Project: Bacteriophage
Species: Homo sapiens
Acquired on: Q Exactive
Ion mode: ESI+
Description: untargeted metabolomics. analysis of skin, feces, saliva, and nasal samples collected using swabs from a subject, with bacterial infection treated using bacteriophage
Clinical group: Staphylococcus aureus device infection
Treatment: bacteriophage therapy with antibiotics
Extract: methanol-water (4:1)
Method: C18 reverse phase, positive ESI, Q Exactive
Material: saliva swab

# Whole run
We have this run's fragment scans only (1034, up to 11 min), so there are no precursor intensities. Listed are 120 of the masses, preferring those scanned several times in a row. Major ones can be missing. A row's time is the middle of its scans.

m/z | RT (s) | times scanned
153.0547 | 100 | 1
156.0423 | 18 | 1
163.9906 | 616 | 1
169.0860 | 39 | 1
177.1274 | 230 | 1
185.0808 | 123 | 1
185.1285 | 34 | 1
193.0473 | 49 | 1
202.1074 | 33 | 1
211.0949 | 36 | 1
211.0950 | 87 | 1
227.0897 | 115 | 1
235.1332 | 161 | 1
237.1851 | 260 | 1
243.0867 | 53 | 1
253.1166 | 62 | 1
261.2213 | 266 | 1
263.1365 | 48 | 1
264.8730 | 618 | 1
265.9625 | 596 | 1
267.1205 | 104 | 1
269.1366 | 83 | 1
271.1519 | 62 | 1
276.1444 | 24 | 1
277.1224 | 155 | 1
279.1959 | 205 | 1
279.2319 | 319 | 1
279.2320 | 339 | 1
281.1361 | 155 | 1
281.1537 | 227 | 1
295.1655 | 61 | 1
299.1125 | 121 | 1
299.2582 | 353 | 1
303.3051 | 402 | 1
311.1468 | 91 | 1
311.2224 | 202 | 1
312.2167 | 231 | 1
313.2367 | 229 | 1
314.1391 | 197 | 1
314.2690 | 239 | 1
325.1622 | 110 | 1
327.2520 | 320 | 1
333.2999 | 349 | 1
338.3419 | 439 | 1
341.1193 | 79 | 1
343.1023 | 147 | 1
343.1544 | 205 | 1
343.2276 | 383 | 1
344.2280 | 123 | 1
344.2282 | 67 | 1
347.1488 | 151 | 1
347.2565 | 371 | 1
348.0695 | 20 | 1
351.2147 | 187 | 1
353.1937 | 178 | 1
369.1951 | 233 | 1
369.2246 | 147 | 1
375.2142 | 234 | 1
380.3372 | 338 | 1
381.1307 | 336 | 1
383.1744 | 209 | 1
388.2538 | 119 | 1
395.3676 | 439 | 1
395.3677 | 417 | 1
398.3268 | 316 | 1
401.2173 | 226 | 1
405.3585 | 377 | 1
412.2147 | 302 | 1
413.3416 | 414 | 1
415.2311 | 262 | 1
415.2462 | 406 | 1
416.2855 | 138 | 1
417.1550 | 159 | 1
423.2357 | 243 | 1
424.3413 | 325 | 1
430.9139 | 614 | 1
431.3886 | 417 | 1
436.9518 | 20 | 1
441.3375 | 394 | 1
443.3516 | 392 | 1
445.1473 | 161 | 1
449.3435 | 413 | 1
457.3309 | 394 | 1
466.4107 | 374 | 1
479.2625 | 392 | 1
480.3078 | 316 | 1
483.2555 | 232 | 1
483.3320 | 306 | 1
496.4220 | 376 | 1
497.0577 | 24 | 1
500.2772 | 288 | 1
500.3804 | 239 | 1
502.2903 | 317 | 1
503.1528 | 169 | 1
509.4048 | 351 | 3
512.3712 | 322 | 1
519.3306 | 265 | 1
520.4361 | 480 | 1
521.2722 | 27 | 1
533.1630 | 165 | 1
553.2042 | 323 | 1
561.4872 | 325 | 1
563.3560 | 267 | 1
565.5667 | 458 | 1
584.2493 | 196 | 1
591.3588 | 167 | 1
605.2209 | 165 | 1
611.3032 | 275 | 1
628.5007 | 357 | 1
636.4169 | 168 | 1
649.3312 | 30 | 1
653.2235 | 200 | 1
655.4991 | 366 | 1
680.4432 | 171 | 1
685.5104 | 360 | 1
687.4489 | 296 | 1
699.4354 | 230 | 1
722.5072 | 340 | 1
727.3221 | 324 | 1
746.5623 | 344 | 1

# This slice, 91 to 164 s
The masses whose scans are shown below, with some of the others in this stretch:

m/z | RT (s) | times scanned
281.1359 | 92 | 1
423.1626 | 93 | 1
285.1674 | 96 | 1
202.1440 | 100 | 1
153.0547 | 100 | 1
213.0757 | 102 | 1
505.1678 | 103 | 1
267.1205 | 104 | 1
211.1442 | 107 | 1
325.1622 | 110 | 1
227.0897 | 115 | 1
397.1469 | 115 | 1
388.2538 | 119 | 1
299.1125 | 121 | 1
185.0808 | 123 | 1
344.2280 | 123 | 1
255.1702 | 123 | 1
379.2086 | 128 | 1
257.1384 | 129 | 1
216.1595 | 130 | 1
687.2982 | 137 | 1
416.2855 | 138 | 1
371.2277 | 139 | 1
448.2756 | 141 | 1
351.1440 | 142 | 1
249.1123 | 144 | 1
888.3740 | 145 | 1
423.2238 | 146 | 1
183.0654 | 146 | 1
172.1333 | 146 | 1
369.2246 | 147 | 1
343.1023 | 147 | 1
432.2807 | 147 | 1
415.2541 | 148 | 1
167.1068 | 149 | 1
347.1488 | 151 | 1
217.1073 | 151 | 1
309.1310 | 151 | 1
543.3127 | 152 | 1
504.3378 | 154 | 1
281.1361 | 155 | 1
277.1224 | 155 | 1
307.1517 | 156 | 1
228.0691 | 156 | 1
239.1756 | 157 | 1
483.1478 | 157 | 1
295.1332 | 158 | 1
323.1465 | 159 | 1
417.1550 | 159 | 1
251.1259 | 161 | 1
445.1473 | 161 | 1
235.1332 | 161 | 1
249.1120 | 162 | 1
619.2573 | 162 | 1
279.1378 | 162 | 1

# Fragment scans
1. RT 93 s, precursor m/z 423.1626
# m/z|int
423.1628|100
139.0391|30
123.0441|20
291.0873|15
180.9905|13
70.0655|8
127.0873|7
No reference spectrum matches. No confident formula. Fragments with one fitting formula: 139.0391 C7H7O3+, 127.0873 C6H11N2O+, 123.0441 C7H7O2+, 70.0655 C4H8N+.

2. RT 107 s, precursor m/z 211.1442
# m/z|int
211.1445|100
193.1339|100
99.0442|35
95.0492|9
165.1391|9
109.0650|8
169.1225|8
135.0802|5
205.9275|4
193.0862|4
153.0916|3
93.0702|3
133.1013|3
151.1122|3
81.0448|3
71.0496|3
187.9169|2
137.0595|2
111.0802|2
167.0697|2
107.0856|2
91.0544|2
Likely formula C11H18N2O2 ([M+H]+, ion C11H19N2O2+).
Peaks:
  95.0492 = C6H7O+
  99.0442 = C5H7O2+
  109.0650 = C7H9O+
  135.0802 = C9H11O+
  165.1391 = C10H17N2+
  169.1225 = C10H17O2+
  193.1339 = C11H17N2O+
  211.1445 = precursor
Possible structures for C11H18N2O2 [M+H]+ (probability):
  8-(1H-imidazol-5-yl)octanoic acid, O=C(O)CCCCCCCc1cnc[nH]1 (0.49)
  none of these (0.51)

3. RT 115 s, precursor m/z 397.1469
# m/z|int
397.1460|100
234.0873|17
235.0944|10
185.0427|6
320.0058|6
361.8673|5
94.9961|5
Likely formula C17H26O9 ([M+Na]+, ion C17H26NaO9+).
Peaks:
  185.0427 = C6H10NaO5+
  234.0873 = C11H15NaO4+•
  235.0944 = C11H16NaO4+
  397.1460 = precursor

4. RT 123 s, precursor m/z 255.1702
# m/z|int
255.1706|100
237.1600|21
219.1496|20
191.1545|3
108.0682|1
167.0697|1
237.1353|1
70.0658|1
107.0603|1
Likely formula C13H22N2O3 ([M+H]+, ion C13H23N2O3+).
Peaks:
  191.1545 = C12H19N2+
  219.1496 = C13H19N2O+
  237.1600 = C13H21N2O2+
  255.1706 = precursor
Possible structures for C13H22N2O3 [M+H]+ (probability):
  O=C(O)CCCCCCCCC(O)c1cnc[nH]1 (in silico) (0.11)
  none of these (0.89)

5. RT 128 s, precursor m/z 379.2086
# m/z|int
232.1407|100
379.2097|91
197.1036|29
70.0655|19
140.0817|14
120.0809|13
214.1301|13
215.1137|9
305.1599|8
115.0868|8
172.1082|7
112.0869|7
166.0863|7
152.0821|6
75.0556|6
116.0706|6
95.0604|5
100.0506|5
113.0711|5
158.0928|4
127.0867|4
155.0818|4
Tentatively Gly-Arg-Phe, NCC(=O)NC(CCCN=C(N)N)C(=O)NC(Cc1ccccc1)C(=O)O or a related isomer (C17H26N6O4, [M+H]+).
Peaks:
  70.0655 = C4H8N+
  75.0556 = C2H7N2O+
  95.0604 = C5H7N2+
  100.0506 = C3H6N3O+
  112.0869 = C5H10N3+
  113.0711 = C5H9N2O+
  115.0868 = C5H11N2O+
  116.0706 = C5H10NO2+
  120.0809 = C8H10N+
  127.0867 = C6H11N2O+
  140.0817 = C6H10N3O+
  152.0821 = C7H10N3O+
  155.0818 = C7H11N2O2+
  158.0928 = C6H12N3O2+
  166.0863 = C9H12NO2+
  172.1082 = C7H14N3O2+
  197.1036 = C8H13N4O2+
  214.1301 = C8H16N5O2+
  215.1137 = C8H15N4O3+
  232.1407 = C8H18N5O3+
  379.2097 = precursor

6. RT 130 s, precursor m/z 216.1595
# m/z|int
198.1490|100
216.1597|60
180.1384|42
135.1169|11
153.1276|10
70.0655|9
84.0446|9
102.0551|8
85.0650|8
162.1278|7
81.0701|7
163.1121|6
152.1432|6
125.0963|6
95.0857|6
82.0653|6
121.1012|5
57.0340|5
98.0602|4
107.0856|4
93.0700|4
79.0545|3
Level 3: related to the [M+H]+ ion of swainsonine, OC1CN2CCCC(O)C2C1O, with +C3H6 (+42.0470 Da). 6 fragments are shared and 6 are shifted. So [M+H]+ of C11H21NO3. The scaffold is a hypothesis.
Peaks:
  70.0655 = C4H8N+
  79.0545 = C6H7+
  81.0701 = C6H9+
  82.0653 = C5H8N+
  93.0700 = C7H9+
  121.1012 = C9H13+
  135.1169 = C10H15+
  152.1432 = C10H18N+
  162.1278 = C11H16N+
  180.1384 = C11H18NO+
  198.1490 = C11H20NO2+
  216.1597 = precursor

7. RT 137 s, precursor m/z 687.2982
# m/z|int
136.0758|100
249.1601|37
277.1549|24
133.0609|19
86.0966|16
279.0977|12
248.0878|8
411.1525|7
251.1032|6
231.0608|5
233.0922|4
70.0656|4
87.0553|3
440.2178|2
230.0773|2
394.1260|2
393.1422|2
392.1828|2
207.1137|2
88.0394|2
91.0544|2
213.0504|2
Likely formula C32H42N6O11 ([M+H]+, ion C32H43N6O11+).
Peaks:
  70.0656 = C4H8N+
  86.0966 = C5H12N+
  133.0609 = C4H9N2O3+
  136.0758 = C8H10NO+
  231.0608 = C8H11N2O6+
  233.0922 = C12H13N2O3+
  248.0878 = C8H14N3O6+
  249.1601 = C14H21N2O2+
  251.1032 = C12H15N2O4+
  277.1549 = C15H21N2O3+
  279.0977 = C13H15N2O5+
  411.1525 = C17H23N4O8+

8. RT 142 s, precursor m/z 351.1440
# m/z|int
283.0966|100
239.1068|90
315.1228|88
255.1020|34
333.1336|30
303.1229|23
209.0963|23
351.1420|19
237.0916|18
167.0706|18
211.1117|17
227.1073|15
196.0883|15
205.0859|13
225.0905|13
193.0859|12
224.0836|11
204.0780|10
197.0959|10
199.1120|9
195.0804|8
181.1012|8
Ion formula probably C18H23O7+. This ion alone may not settle the call.
Peaks:
  167.0706 = C9H11O3+
  181.1012 = C14H13+
  193.0859 = C11H13O3+
  196.0883 = C14H12O+•
  197.0959 = C14H13O+
  199.1120 = C14H15O+
  205.0859 = C12H13O3+
  209.0963 = C15H13O+
  211.1117 = C15H15O+
  224.0836 = C15H12O2+•
  225.0905 = C15H13O2+
  227.1073 = C15H15O2+
  237.0916 = C16H13O2+
  239.1068 = C16H15O2+
  255.1020 = C16H15O3+
  283.0966 = C17H15O4+
  303.1229 = C17H19O5+
  315.1228 = C18H19O5+
  333.1336 = C18H21O6+
  351.1420 = precursor

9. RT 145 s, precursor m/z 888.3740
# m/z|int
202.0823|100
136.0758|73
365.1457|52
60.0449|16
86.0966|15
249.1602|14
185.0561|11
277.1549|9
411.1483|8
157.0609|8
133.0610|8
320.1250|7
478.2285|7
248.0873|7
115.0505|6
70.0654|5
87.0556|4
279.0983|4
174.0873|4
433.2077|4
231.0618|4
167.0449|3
Likely formula C39H53N9O15 ([M+H]+, ion C39H54N9O15+).
Peaks:
  60.0449 = C2H6NO+
  70.0654 = C4H8N+
  86.0966 = C5H12N+
  115.0505 = C4H7N2O2+
  133.0610 = C4H9N2O3+
  136.0758 = C8H10NO+
  157.0609 = C6H9N2O3+
  185.0561 = C7H9N2O4+
  202.0823 = C7H12N3O4+
  248.0873 = C8H14N3O6+
  249.1602 = C14H21N2O2+
  277.1549 = C15H21N2O3+

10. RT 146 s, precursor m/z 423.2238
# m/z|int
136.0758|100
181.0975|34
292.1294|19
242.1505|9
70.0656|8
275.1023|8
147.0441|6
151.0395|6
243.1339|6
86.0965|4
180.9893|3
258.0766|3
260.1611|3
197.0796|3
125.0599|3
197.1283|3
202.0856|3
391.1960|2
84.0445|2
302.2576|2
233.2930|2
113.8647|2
Tentatively Tyr-Gln-Leu, CC(C)CC(NC(=O)C(CCC(N)=O)NC(=O)C(N)Cc1ccc(O)cc1)C(=O)O or a related isomer (C20H30N4O6, [M+H]+). Class: Carboxylic acids and derivatives.
Peaks:
  70.0656 = C4H8N+
  136.0758 = C8H10NO+
  147.0441 = C9H7O2+
  151.0395 = C8H7O3+
  181.0975 = C9H13N2O2+
  242.1505 = C11H20N3O3+
  243.1339 = C11H19N2O4+
  275.1023 = C14H15N2O4+
  292.1294 = C14H18N3O4+
Possible structures for C20H30N4O6 [M+H]+ (probability):
  Tyr-Gln-Leu, CC(C)CC(NC(=O)C(CCC(N)=O)NC(=O)C(N)Cc1ccc(O)cc1)C(=O)O (0.34)
  Tyr-Gln-Ile, CCC(C)C(NC(=O)C(CCC(N)=O)NC(=O)C(N)Cc1ccc(O)cc1)C(=O)O (0.11)
  none of these (0.55)

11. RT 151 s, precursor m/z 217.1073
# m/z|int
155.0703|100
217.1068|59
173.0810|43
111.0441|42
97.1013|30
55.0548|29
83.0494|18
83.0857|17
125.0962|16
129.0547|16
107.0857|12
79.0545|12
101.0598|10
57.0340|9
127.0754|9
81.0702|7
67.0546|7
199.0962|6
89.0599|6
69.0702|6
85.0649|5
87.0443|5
Ion formula probably C10H17O5+.
Peaks:
  55.0548 = C4H7+
  57.0340 = C3H5O+
  67.0546 = C5H7+
  69.0702 = C5H9+
  79.0545 = C6H7+
  81.0702 = C6H9+
  83.0494 = C5H7O+
  83.0857 = C6H11+
  85.0649 = C5H9O+
  87.0443 = C4H7O2+
  89.0599 = C4H9O2+
  97.1013 = C7H13+
  101.0598 = C5H9O2+
  107.0857 = C8H11+
  111.0441 = C6H7O2+
  125.0962 = C8H13O+
  127.0754 = C7H11O2+
  129.0547 = C6H9O3+
  155.0703 = C8H11O3+
  173.0810 = C8H13O4+
  199.0962 = C10H15O4+
  217.1068 = precursor

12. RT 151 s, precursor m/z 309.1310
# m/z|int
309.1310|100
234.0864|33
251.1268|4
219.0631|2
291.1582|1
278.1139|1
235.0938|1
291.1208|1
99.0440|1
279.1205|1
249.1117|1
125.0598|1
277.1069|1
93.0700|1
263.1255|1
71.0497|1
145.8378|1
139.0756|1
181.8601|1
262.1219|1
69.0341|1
Likely formula C14H22O6 ([M+Na]+, ion C14H22NaO6+).
Peaks:
  219.0631 = C10H12NaO4+
  234.0864 = C11H15NaO4+•
  309.1310 = precursor
Possible structures for C14H22O6 [M+Na]+ (probability):
  COc1cc(CCCO)cc(OC)c1OC(CO)CO (0.48)
  none of these (0.52)

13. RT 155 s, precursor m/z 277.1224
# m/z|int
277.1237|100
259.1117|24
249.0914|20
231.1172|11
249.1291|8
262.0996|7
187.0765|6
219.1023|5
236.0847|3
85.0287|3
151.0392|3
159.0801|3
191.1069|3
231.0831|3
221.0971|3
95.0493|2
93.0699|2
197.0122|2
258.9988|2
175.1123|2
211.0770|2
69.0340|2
Composition C19H17O2+; not identified further.
Peaks:
  69.0340 = C4H5O+
  85.0287 = C4H5O2+
  93.0699 = C7H9+
  95.0493 = C6H7O+
  159.0801 = C11H11O+
  187.0765 = C12H11O2+
  221.0971 = C16H13O+
  231.1172 = C18H15+
  249.0914 = C17H13O2+
  259.1117 = C19H15O+
  262.0996 = C18H14O2+•
  277.1237 = precursor

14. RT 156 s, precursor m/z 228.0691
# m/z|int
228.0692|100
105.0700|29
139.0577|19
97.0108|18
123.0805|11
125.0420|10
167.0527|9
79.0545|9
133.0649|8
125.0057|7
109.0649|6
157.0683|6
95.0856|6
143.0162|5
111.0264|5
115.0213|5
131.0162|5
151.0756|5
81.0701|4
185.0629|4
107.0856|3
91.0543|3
Ion formula probably C10H14NO3S+.
Peaks:
  79.0545 = C6H7+
  81.0701 = C6H9+
  91.0543 = C7H7+
  95.0856 = C7H11+
  97.0108 = C5H5S+
  105.0700 = C8H9+
  107.0856 = C8H11+
  109.0649 = C7H9O+
  111.0264 = C6H7S+
  115.0213 = C5H7OS+
  123.0805 = C8H11O+
  125.0057 = C6H5OS+
  125.0420 = C7H9S+
  131.0162 = C5H7O2S+
  133.0649 = C9H9O+
  139.0577 = C8H11S+
  143.0162 = C6H7O2S+
  151.0756 = C9H11O2+
  157.0683 = C8H13OS+
  167.0527 = C9H11OS+
  185.0629 = C9H13O2S+
  228.0692 = precursor

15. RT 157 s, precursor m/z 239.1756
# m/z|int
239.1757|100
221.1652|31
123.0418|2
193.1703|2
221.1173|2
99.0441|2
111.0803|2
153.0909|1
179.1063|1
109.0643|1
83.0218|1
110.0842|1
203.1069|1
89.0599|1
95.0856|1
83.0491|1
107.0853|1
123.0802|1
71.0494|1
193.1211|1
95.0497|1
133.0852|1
Composition C13H23N2O2+; not identified further.
Peaks:
  99.0441 = C5H7O2+
  111.0803 = C7H11O+
  153.0909 = C9H13O2+
  193.1703 = C12H21N2+
  221.1652 = C13H21N2O+
  239.1757 = precursor

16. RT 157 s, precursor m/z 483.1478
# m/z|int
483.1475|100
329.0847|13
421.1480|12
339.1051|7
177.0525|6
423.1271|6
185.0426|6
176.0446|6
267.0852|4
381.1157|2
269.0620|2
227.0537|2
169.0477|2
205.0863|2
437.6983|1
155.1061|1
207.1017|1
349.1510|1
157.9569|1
Likely formula C20H28O12 ([M+Na]+, ion C20H28NaO12+). Class: Saccharolipids.
Peaks:
  155.1061 = C9H15O2+
  169.0477 = C6H10NaO4+
  176.0446 = C8H9NaO3+•
  177.0525 = C8H10NaO3+
  185.0426 = C6H10NaO5+
  205.0863 = C12H13O3+
  207.1017 = C12H15O3+
  227.0537 = C8H12NaO6+
  267.0852 = C11H16NaO6+
  329.0847 = C12H18NaO9+
  339.1051 = C14H20NaO8+
  349.1510 = C15H25O9+
  381.1157 = C16H22NaO9+
  421.1480 = C19H26NaO9+
  423.1271 = C18H24NaO10+
  483.1475 = precursor
Possible structures for C20H28O12 [M+Na]+ (probability):
  COc1ccc(OC2OC(COC(=O)CC(C)(O)CC(=O)O)C(O)C(O)C2O)cc1OC (0.18)
  none of these (0.82)

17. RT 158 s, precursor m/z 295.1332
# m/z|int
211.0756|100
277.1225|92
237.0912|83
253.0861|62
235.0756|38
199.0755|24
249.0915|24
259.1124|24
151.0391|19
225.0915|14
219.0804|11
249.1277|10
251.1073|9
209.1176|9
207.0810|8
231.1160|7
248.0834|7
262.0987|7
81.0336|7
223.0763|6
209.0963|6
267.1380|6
Composition C19H19O3+; not identified further.
Peaks:
  81.0336 = C5H5O+
  151.0391 = C8H7O3+
  199.0755 = C13H11O2+
  207.0810 = C15H11O+
  209.0963 = C15H13O+
  211.0756 = C14H11O2+
  219.0804 = C16H11O+
  223.0763 = C15H11O2+
  225.0915 = C15H13O2+
  235.0756 = C16H11O2+
  237.0912 = C16H13O2+
  249.0915 = C17H13O2+
  249.1277 = C18H17O+
  251.1073 = C17H15O2+
  253.0861 = C16H13O3+
  259.1124 = C19H15O+
  267.1380 = C18H19O2+
  277.1225 = C19H17O2+

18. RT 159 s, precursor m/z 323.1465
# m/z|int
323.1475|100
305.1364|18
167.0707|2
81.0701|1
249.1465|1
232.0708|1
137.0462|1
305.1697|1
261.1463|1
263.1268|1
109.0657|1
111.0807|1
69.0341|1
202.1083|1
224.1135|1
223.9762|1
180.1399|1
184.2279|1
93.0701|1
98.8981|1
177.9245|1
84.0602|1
Likely formula C15H24O6 ([M+Na]+, ion C15H24NaO6+).
Peaks:
  81.0701 = C6H9+
  167.0707 = C9H11O3+
  249.1465 = C13H22NaO3+
  261.1463 = C14H22NaO3+
  305.1364 = C15H22NaO5+
  323.1475 = precursor

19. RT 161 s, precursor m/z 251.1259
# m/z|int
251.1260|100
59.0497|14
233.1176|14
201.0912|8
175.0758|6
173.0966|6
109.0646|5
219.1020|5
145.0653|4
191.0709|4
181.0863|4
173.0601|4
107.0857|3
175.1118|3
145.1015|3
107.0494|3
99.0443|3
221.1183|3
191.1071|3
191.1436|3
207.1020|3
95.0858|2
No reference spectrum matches. No confident formula. Fragments with one fitting formula: 109.0646 C7H9O+, 107.0857 C8H11+, 99.0443 C5H7O2+, 95.0858 C7H11+, 59.0497 C3H7O+.

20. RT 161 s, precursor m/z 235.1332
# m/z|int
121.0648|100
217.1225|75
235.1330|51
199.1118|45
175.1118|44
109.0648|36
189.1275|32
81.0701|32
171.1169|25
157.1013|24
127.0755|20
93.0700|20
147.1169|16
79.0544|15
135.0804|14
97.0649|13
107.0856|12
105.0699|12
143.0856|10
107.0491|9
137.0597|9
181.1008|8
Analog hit: Rupestonic acid | C=C(C(=O)O)C1CCC(C)C2CC(=O)C(C)=C2C1 | [M+H]+ | delta -14.0157 | -CH2. (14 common, 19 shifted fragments) Formula C14H18O3, [M+H]+. Treat the relationship as a lead only.
Peaks:
  79.0544 = C6H7+
  81.0701 = C6H9+
  93.0700 = C7H9+
  97.0649 = C6H9O+
  105.0699 = C8H9+
  107.0491 = C7H7O+
  107.0856 = C8H11+
  109.0648 = C7H9O+
  121.0648 = C8H9O+
  135.0804 = C9H11O+
  143.0856 = C11H11+
  147.1169 = C11H15+
  157.1013 = C12H13+
  171.1169 = C13H15+
  175.1118 = C12H15O+
  181.1008 = C14H13+
  189.1275 = C13H17O+
  199.1118 = C14H15O+
  217.1225 = C14H17O2+
  235.1330 = precursor

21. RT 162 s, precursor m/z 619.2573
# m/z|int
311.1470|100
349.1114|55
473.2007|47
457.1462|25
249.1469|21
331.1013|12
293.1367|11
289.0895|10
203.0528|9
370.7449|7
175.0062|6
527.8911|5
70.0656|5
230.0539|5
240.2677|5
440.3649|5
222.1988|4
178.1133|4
Likely formula C26H44O15 ([M+Na]+, ion C26H44NaO15+). Class: Fatty Acyls.
Peaks:
  203.0528 = C6H12NaO6+
  249.1469 = C13H22NaO3+
  289.0895 = C10H18NaO8+
  293.1367 = C14H22NaO5+
  311.1470 = C14H24NaO6+
  331.1013 = C12H20NaO9+
  349.1114 = C12H22NaO10+
  473.2007 = C20H34NaO11+

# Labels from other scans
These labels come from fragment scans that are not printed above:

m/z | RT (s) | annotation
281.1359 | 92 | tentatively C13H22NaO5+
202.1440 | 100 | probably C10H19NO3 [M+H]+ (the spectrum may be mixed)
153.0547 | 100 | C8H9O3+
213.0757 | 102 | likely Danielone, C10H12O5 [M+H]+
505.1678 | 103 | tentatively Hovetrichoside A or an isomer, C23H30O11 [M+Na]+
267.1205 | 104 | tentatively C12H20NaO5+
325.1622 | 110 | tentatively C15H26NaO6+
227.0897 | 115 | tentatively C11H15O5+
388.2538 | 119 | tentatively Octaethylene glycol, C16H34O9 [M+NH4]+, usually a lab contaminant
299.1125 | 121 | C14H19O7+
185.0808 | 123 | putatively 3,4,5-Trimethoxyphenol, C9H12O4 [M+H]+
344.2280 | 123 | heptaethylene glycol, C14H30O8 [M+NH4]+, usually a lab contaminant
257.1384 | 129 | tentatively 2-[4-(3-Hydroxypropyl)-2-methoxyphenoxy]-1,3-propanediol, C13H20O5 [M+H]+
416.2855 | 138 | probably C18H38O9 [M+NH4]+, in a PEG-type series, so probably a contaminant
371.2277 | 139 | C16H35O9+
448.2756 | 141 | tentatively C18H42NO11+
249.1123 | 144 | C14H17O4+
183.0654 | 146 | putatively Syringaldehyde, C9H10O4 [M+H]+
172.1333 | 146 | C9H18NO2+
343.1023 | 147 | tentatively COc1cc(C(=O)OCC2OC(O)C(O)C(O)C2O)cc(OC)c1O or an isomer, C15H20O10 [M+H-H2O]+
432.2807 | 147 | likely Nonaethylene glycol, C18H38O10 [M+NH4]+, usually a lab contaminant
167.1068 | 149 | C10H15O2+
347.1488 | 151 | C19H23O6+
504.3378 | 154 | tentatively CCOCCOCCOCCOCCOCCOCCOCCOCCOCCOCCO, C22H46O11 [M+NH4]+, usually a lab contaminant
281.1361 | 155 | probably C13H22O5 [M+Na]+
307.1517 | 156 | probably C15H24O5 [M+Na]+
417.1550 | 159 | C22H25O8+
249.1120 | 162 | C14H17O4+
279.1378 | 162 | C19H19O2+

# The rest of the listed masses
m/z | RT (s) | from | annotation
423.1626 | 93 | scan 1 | unassigned
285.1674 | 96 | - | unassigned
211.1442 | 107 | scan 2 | probably C11H18N2O2 [M+H]+
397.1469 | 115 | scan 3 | probably C17H26O9 [M+Na]+
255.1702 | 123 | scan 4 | probably C13H22N2O3 [M+H]+
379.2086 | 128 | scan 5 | tentatively Gly-Arg-Phe or an isomer, C17H26N6O4 [M+H]+
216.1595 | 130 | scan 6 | probably C11H21NO3 [M+H]+
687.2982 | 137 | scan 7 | probably C32H42N6O11 [M+H]+
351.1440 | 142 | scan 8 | tentatively C18H23O7+
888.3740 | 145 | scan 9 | probably C39H53N9O15 [M+H]+
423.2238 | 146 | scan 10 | tentatively Tyr-Gln-Leu or an isomer, C20H30N4O6 [M+H]+
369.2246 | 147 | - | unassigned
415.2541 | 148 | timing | probably [M+H]+ of the molecule that gives 432.2807 (likely Nonaethylene glycol), usually a lab contaminant
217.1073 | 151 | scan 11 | tentatively C10H17O5+
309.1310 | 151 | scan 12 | probably C14H22O6 [M+Na]+
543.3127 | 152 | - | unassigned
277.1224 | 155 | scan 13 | C19H17O2+
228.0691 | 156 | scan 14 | tentatively C10H14NO3S+
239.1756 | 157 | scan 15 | C13H23N2O2+
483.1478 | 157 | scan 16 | probably C20H28O12 [M+Na]+
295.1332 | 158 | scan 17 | C19H19O3+
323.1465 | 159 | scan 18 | probably C15H24O6 [M+Na]+
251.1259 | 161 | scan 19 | unassigned
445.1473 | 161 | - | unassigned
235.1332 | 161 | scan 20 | probably C14H18O3 [M+H]+
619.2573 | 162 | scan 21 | probably C26H44O15 [M+Na]+

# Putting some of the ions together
- At 147 s, 2 masses probably come from one molecule, likely Nonaethylene glycol (C18H38O10), usually a lab contaminant: 432.2807 [M+NH4]+ and 415.2541 [M+H]+.